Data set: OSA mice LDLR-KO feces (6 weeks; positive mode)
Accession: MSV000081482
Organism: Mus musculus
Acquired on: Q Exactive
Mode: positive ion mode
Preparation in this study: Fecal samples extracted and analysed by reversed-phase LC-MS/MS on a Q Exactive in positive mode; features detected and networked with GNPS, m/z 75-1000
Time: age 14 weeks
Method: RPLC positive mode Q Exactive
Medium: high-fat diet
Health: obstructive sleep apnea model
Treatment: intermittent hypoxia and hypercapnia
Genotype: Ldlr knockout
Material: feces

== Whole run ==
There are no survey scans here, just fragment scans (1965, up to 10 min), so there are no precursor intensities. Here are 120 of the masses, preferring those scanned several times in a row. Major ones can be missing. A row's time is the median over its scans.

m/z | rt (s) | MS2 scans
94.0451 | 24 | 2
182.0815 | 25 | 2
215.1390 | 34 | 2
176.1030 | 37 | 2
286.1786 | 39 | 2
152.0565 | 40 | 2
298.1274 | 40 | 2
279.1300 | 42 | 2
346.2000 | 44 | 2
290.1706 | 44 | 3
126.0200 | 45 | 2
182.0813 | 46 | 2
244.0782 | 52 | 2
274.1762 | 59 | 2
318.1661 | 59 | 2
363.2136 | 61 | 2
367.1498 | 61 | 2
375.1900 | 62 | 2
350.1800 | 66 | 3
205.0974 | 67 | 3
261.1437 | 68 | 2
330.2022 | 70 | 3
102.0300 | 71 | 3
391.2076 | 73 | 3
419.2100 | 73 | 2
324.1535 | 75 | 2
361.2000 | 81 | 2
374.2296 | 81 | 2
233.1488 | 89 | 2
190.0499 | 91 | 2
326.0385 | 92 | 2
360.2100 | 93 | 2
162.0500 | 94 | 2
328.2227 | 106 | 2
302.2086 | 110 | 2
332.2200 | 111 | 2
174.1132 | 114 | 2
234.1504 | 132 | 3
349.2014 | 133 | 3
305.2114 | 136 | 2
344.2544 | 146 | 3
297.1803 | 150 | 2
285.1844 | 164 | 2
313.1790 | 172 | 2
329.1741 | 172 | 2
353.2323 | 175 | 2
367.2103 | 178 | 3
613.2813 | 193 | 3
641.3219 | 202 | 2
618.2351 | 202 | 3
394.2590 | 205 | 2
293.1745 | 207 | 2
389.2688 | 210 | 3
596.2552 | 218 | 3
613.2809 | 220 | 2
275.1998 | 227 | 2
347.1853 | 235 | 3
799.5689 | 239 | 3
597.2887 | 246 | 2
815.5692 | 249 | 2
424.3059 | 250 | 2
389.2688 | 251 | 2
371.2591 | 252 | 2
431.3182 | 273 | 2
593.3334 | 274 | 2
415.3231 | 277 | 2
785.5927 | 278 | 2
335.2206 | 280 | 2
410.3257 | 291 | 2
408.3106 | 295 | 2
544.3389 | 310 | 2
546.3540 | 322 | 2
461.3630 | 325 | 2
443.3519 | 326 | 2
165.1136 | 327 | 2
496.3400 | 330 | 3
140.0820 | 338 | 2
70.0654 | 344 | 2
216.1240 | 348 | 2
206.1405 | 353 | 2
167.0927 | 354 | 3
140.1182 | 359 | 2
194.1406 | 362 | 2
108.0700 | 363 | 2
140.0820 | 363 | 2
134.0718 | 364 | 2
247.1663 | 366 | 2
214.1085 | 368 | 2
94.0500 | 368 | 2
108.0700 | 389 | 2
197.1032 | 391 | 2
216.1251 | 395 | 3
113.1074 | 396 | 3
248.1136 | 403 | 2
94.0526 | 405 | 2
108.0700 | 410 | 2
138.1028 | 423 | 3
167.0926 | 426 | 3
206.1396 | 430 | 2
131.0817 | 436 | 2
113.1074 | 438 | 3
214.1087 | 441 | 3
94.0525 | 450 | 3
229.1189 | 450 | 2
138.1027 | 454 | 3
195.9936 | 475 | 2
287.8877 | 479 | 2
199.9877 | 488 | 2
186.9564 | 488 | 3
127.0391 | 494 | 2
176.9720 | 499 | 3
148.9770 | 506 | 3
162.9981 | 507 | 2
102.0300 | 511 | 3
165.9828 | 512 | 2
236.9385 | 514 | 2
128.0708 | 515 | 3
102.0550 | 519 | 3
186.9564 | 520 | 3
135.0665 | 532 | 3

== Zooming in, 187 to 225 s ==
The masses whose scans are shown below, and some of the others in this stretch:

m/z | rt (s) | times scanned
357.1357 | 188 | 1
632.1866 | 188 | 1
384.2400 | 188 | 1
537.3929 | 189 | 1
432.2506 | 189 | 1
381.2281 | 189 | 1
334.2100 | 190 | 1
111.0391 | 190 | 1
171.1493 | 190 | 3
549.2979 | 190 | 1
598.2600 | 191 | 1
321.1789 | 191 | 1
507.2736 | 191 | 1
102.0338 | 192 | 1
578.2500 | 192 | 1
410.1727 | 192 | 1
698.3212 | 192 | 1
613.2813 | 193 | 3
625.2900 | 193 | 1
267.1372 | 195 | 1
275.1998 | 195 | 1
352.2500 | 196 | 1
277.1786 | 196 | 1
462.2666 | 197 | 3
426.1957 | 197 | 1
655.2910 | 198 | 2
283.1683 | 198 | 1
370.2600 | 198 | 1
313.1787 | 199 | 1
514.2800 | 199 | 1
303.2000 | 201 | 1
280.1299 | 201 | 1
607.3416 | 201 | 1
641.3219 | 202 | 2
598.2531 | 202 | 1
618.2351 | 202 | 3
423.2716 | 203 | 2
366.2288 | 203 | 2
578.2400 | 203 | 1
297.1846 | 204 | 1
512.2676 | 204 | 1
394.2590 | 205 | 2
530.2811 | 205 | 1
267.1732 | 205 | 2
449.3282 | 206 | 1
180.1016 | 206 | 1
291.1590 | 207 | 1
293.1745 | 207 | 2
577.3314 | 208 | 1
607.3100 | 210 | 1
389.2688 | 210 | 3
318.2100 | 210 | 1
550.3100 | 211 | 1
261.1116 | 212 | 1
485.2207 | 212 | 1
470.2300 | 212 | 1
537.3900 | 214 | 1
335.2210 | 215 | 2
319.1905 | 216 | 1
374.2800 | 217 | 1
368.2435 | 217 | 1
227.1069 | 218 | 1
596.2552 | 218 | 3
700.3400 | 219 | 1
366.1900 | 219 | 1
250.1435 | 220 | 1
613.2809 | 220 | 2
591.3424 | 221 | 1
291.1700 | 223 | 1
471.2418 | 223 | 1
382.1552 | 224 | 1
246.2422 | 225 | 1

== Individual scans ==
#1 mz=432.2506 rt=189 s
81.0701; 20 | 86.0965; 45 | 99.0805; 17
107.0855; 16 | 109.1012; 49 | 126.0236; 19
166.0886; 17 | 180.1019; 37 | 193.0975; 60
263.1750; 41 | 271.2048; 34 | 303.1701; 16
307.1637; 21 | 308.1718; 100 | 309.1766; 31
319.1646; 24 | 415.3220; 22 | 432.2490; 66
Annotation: Small ions: 109.1012 C8H13+, 107.0855 C8H11+, 86.0965 C5H12N+, 81.0701 C6H9+.

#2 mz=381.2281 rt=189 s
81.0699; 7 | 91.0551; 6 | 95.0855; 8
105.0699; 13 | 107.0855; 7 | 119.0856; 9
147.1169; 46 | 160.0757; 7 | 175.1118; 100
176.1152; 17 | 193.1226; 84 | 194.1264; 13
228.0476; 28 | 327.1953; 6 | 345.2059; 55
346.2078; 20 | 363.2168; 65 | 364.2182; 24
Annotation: Precursor loses H2O to 363.2168, 2 H2O to 345.2059. Ion C21H33O6+, likely [M+H]+ of C21H32O6; structure open. Estimated probability 0.75.

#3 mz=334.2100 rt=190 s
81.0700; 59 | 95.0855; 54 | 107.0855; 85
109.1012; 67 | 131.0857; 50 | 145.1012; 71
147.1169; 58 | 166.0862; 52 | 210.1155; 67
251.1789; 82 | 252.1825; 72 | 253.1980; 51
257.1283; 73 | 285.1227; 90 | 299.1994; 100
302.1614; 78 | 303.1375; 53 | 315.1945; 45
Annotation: Tentative composition C20H29O4+. The selected precursor is its M+1 isotope peak. Estimated probability 0.84.

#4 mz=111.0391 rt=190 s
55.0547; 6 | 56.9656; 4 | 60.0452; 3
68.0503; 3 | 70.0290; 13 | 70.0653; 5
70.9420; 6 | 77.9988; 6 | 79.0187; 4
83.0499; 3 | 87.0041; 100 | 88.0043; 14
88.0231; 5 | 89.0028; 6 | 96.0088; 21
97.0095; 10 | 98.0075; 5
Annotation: Unassigned.

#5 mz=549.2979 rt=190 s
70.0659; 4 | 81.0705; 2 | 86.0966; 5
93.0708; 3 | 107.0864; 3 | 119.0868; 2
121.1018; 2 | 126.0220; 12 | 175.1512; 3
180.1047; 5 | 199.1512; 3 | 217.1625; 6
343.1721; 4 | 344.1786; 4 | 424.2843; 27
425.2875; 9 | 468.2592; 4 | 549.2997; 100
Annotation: Small ions: 107.0864 C8H11+, 93.0708 C7H9+, 86.0966 C5H12N+, 81.0705 C6H9+, 70.0659 C4H8N+.

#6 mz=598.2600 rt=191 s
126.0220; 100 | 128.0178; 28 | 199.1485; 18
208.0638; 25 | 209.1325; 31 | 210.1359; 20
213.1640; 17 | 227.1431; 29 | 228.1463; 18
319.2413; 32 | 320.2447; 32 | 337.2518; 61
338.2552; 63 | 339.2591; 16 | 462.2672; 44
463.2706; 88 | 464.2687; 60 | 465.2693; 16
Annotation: [M+H]+ of C26H45NO10S2; a weak lead is 3-Sulfocholyltaurine, CC(CCC(=O)NCCS(=O)(=O)O)C1CCC2C3C(O)CC4CC(OS(=O)(=O)O)CCC4(C)C3CC(O)C12C or something close to it. Estimated probability 0.50. Likely class: Steroids and steroid derivatives. The selected precursor is its M+2 isotope peak.

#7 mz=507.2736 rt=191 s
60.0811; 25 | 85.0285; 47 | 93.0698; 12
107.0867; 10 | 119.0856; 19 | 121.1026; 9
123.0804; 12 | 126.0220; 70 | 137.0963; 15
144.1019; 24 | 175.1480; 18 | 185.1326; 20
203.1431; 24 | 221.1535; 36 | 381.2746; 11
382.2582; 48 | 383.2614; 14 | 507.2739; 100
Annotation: Ion C23H43N2O8S+, likely [M+H]+ of C23H42N2O8S; structure open. Estimated probability 0.78.
Chance of each structure for C23H42N2O8S [M+H]+:
0.11 C[N+](C)(C)CC(CC(=O)[O-])OC(=O)CCCCCCCC=CCCCC(=O)NCCS(=O)(=O)O (in silico)
0.89 not listed

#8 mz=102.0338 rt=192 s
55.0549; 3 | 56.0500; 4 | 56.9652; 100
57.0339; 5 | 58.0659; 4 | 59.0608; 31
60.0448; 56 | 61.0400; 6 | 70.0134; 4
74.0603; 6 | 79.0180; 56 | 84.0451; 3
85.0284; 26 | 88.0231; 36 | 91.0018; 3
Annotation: Unknown.

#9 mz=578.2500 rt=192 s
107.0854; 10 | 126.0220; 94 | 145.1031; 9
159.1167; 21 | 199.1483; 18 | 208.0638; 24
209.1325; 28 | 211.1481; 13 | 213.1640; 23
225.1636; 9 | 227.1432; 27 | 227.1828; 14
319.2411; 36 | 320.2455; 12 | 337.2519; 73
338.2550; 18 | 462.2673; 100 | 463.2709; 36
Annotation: [M+H-H2O]+ of C26H45NO10S2; a weak lead is 3-Sulfocholyltaurine, CC(CCC(=O)NCCS(=O)(=O)O)C1CCC2C3C(O)CC4CC(OS(=O)(=O)O)CCC4(C)C3CC(O)C12C or something close to it. Estimated probability 0.52.
Chance of each structure:
0.20 3-Sulfocholyltaurine, CC(CCC(=O)NCCS(=O)(=O)O)C1CCC2C3C(O)CC4CC(OS(=O)(=O)O)CCC4(C)C3CC(O)C12C as [M+H-H2O]+
0.07 CC(CCC(=O)NCCS(=O)(=O)O)C1CCC2C3C(OS(=O)(=O)O)CC4CC(O)CCC4(C)C3CC(O)C12C as [M+H-H2O]+
0.06 CC(CCC(=O)NCCS(=O)(=O)O)C1CCC2C3C(O)C=C4CC(OS(=O)(=O)O)CCC4(C)C3CCC12C as [M+H]+
0.67 not listed

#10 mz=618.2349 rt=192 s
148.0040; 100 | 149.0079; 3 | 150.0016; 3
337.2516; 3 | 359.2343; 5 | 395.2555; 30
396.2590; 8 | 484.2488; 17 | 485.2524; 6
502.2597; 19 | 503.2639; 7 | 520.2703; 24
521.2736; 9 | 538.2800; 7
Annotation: [M+Na]+ of C26H45NO10S2; a weak lead is 3-Sulfocholyltaurine, CC(CCC(=O)NCCS(=O)(=O)O)C1CCC2C3C(O)CC4CC(OS(=O)(=O)O)CCC4(C)C3CC(O)C12C or something close to it. Estimated probability 0.52. Likely class: Steroids and steroid derivatives.
Chance of each structure for C26H45NO10S2 [M+Na]+:
0.14 3-Sulfocholyltaurine, CC(CCC(=O)NCCS(=O)(=O)O)C1CCC2C3C(O)CC4CC(OS(=O)(=O)O)CCC4(C)C3CC(O)C12C
0.09 CC(CCC(=O)NCCS(=O)(=O)O)C1CCC2C3C(OS(=O)(=O)O)CC4CC(O)CCC4(C)C3CC(O)C12C
0.07 CC(CCC(=O)NCCS(=O)(=O)O)C1CCC2C3C(OS(=O)(=O)O)C(O)C4CC(O)CCC4(C)C3CCC12C
0.70 not listed

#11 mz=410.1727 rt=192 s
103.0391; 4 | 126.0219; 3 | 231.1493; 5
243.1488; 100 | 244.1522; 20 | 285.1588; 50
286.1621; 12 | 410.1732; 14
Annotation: Tentative composition C19H28N3O5S+. Estimated probability 0.58.

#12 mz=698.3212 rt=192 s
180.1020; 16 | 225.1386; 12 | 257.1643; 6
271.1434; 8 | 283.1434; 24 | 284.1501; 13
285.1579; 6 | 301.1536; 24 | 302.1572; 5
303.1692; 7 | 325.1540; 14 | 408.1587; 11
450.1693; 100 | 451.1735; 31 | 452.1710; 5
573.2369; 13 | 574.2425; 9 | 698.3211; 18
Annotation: Ion C35H48N5O8S+, likely [M+H]+ of C35H47N5O8S; structure open. Estimated probability 0.85. Likely class: Tetrapyrroles and derivatives.

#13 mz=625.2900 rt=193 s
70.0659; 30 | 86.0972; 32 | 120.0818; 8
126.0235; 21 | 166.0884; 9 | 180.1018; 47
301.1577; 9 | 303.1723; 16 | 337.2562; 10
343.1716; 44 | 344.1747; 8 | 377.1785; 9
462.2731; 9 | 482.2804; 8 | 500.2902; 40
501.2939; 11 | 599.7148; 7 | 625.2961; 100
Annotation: Small ions: 120.0818 C8H10N+, 86.0972 C5H12N+, 70.0659 C4H8N+.

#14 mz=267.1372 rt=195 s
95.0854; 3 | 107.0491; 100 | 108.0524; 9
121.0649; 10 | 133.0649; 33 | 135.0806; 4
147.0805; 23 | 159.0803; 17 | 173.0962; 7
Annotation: Ion C18H19O2+, likely [M+H]+ of C18H18O2; structure open. Estimated probability 0.78.
Chance of each structure for C18H18O2 [M+H]+:
0.08 4b,5,6,10b,11,12-hexahydrochrysene-2,8-diol, Oc1ccc2c(c1)CCC1c3ccc(O)cc3CCC21
0.05 Oc1ccc2c(c1)CCC1(C2)Cc2ccc(O)cc2C1
0.04 Oc1ccc2c(c1)CC1(CC2)Cc2ccc(O)cc2C1
0.83 not listed

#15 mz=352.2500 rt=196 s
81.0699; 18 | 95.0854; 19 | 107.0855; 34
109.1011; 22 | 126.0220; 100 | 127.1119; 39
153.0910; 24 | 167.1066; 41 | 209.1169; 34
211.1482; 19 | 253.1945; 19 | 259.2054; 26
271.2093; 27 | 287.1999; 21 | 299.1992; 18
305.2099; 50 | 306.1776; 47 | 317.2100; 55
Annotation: Ion C20H34NO4+, likely [M+NH4]+ of C20H30O4; structure open. A better scan would help confirm this. Estimated probability 0.86.
Chance of each structure for C20H30O4 [M+NH4]+:
0.11 9,13-Epidioxy-8(14)-abieten-18-oic acid, CC(C)C12C=C3CCC4C(C)(C(=O)O)CCCC4(C)C3(CC1)OO2
0.89 not listed

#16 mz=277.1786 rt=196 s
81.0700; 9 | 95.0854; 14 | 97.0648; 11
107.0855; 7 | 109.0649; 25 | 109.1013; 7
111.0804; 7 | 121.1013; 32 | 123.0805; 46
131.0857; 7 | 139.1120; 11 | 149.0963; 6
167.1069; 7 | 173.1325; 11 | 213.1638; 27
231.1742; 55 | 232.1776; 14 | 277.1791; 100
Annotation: Precursor loses CH2O2 to 231.1742, CH2O2 + H2O to 213.1638. [M+H]+ of C17H24O3; best candidate, uncertain: 13-Keto-8(14)-Podocarpen-18-oic acid, CC1(C(=O)O)CCCC2(C)C3CCC(=O)C=C3CCC12. Estimated probability 0.61.
Chance of each structure for C17H24O3 [M+H]+:
0.61 13-Keto-8(14)-Podocarpen-18-oic acid, CC1(C(=O)O)CCCC2(C)C3CCC(=O)C=C3CCC12
0.04 CC1(C(=O)O)CCC2C(CCC3=CC(=O)CCC32C)C1
0.03 CC(C)=C1CC(C)(C(=O)O)C23CCCC12CC(=O)CC3
0.32 not listed

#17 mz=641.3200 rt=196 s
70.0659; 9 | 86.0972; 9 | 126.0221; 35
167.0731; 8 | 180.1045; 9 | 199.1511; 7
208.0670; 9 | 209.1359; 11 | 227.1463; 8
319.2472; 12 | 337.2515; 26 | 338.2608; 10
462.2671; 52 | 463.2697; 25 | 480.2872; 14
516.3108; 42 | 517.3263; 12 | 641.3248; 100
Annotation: Small ions: 86.0972 C5H12N+, 70.0659 C4H8N+.

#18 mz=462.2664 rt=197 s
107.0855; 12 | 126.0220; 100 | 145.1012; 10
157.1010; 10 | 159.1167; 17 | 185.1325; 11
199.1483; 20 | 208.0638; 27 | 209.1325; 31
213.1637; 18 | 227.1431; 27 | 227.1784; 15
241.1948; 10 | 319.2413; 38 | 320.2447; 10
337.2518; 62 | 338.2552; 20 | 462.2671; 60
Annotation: Tentative composition C26H40NO4S+. Estimated probability 0.64.

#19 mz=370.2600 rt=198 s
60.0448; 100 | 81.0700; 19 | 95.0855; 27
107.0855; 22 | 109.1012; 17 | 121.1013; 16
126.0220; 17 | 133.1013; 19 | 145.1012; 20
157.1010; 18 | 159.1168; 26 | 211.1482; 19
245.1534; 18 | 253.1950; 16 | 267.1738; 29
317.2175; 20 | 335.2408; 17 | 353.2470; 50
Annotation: Composition C20H36NO5+; not identified further. A better scan would help confirm this. Estimated probability 0.94.

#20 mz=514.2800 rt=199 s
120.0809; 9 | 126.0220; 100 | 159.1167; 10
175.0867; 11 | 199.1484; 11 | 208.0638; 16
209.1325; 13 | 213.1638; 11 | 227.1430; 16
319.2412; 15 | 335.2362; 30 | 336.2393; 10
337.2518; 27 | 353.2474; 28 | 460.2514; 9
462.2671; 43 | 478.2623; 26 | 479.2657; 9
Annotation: Ion C26H44NO7S+, likely [M+H]+ of C26H43NO7S; structure open. Estimated probability 0.88. Likely class: Steroids and steroid derivatives.
Chance of each structure for C26H43NO7S [M+H]+:
0.54 7-oxo-taurodeoxycholate, CC(CCC(=O)NCCS(=O)(=O)O)C1CCC2C3C(=O)CC4CC(O)CCC4(C)C3CC(O)C12C
0.46 not listed

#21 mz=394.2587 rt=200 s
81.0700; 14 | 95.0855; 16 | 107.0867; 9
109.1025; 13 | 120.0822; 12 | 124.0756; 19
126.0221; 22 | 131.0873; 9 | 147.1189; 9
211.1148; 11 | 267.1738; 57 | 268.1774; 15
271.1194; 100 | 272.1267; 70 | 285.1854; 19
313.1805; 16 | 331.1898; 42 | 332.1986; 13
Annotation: Ion C22H36NO5+, likely [M+NH4]+ of C22H32O5; structure open.

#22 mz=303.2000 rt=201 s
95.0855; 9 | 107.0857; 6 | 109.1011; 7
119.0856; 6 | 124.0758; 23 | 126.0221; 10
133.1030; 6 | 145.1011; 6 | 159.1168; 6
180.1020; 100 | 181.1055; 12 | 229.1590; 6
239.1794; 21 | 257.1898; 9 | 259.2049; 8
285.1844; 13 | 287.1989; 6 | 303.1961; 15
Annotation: Small ions: 109.1011 C8H13+, 95.0855 C7H11+.

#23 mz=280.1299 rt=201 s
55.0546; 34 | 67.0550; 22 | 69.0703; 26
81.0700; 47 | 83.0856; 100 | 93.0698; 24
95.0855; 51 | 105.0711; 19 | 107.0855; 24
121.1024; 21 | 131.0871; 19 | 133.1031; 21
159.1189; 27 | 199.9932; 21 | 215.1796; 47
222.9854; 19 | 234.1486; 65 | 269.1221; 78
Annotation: Small ions: 95.0855 C7H11+, 83.0856 C6H11+, 81.0700 C6H9+, 69.0703 C5H9+, 55.0546 C4H7+.

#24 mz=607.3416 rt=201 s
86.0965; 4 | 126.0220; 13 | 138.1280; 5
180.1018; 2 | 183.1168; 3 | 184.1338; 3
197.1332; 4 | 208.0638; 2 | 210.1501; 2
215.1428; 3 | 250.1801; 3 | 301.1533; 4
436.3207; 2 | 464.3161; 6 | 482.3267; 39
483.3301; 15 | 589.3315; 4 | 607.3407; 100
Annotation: Small ions: 138.1280 C9H16N+, 86.0965 C5H12N+. Tentative formulas, best first: C32H51N2O7S+, score 0.08.

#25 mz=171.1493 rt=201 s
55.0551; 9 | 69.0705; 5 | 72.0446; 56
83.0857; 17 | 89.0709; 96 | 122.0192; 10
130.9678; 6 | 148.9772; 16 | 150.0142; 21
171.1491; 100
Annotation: [M+H]+ of C9H18N2O; best candidate, uncertain: 3-Cyclohexyl-1,1-dimethylurea, CN(C)C(=O)NC1CCCCC1. Estimated probability 0.62.
Chance of each structure for C9H18N2O [M+H]+:
0.62 3-Cyclohexyl-1,1-dimethylurea, CN(C)C(=O)NC1CCCCC1
0.38 not listed

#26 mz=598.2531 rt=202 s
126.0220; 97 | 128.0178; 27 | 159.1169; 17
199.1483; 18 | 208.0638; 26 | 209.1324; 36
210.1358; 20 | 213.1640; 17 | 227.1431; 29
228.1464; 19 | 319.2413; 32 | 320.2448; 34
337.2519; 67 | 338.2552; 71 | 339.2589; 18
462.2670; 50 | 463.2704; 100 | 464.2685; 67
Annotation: Small ions: 159.1169 C12H15+.

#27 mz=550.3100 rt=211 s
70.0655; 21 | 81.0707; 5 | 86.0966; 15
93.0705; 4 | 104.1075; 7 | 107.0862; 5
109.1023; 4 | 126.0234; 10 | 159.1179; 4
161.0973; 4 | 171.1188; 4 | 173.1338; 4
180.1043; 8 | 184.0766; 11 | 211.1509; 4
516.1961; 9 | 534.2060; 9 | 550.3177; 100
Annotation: Small ions: 107.0862 C8H11+, 104.1075 C5H14NO+, 86.0966 C5H12N+, 81.0707 C6H9+, 70.0655 C4H8N+.

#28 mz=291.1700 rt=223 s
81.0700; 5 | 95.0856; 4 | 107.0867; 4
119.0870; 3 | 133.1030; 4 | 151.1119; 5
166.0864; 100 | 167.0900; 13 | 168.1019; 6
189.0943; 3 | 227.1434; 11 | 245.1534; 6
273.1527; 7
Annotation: Tentative composition C16H23N2O3+. May be an in-source fragment. Estimated probability 0.59.

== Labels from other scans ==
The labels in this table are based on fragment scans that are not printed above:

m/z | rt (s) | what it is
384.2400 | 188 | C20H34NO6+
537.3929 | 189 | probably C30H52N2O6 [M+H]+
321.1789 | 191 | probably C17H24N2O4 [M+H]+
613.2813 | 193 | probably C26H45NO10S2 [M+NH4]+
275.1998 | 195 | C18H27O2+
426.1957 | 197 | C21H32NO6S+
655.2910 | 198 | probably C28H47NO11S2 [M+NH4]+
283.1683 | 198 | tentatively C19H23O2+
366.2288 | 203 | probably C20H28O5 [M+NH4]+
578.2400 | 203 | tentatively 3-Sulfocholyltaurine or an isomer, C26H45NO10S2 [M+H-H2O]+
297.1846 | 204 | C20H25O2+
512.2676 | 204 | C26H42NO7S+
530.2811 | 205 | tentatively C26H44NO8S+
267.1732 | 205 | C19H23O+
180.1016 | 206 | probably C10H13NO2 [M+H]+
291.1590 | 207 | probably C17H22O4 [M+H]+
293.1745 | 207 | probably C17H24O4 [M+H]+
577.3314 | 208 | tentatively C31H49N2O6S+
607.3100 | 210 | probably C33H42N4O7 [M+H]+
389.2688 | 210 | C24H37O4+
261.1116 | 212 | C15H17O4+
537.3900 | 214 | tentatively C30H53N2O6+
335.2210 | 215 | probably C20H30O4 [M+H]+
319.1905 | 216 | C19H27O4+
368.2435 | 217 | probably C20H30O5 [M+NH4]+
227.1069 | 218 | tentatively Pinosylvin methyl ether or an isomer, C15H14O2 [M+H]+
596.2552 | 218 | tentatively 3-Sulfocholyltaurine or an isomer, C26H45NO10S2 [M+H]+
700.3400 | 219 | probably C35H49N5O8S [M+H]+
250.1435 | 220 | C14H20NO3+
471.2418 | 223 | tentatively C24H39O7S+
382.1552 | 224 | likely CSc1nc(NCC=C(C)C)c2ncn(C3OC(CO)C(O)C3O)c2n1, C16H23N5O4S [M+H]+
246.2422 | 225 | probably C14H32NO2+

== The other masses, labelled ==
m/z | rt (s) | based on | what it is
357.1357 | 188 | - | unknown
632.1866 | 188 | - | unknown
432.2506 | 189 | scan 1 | unknown
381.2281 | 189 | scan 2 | probably C21H32O6 [M+H]+
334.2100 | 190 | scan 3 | perhaps an isotope peak of C20H29O4+
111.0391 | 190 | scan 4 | unknown
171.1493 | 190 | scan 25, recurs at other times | tentatively 3-Cyclohexyl-1,1-dimethylurea, C9H18N2O [M+H]+ (perhaps background, or a peak's tail)
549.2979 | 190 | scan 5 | unknown
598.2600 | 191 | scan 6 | perhaps an isotope peak of C26H46NO10S2+
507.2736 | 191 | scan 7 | probably C23H42N2O8S [M+H]+
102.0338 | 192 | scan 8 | unknown
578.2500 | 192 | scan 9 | tentatively 3-Sulfocholyltaurine or an isomer, C26H45NO10S2 [M+H-H2O]+
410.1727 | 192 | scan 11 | tentatively C19H28N3O5S+
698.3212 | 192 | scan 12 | probably C35H47N5O8S [M+H]+
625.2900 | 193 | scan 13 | unknown
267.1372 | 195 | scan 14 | probably C18H18O2 [M+H]+
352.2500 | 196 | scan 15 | probably C20H30O4 [M+NH4]+
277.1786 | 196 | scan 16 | tentatively 13-Keto-8(14)-Podocarpen-18-oic acid, C17H24O3 [M+H]+
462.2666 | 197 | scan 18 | tentatively C26H40NO4S+
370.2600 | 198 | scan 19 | probably C20H36NO5+
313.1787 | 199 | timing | probably [M+H-2H2O]+ of the molecule that gives 366.2288 (C20H28O5)
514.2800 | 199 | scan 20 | probably C26H43NO7S [M+H]+
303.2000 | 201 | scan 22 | unknown
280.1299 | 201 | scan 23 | unknown
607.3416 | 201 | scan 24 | unknown
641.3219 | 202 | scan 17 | unknown
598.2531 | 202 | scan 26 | unknown
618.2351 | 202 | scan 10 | tentatively 3-Sulfocholyltaurine or an isomer, C26H45NO10S2 [M+Na]+
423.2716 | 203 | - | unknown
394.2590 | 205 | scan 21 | probably C22H32O5 [M+NH4]+
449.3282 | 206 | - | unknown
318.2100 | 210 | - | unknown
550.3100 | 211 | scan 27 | unknown
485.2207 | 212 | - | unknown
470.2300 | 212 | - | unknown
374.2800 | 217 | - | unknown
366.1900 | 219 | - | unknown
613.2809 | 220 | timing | probably [M+NH4]+ of the molecule that gives 596.2552 (tentatively 3-Sulfocholyltaurine or an isomer)
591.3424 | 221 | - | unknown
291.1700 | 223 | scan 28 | tentatively C16H23N2O3+

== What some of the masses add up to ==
- At 203 s, 2 masses probably come from one molecule, C20H28O5: 366.2288 [M+NH4]+ and 313.1787 [M+H-2H2O]+.
- At 218 s, 2 masses probably come from one molecule, tentatively 3-Sulfocholyltaurine or an isomer (C26H45NO10S2): 596.2552 [M+H]+ and 613.2809 [M+NH4]+.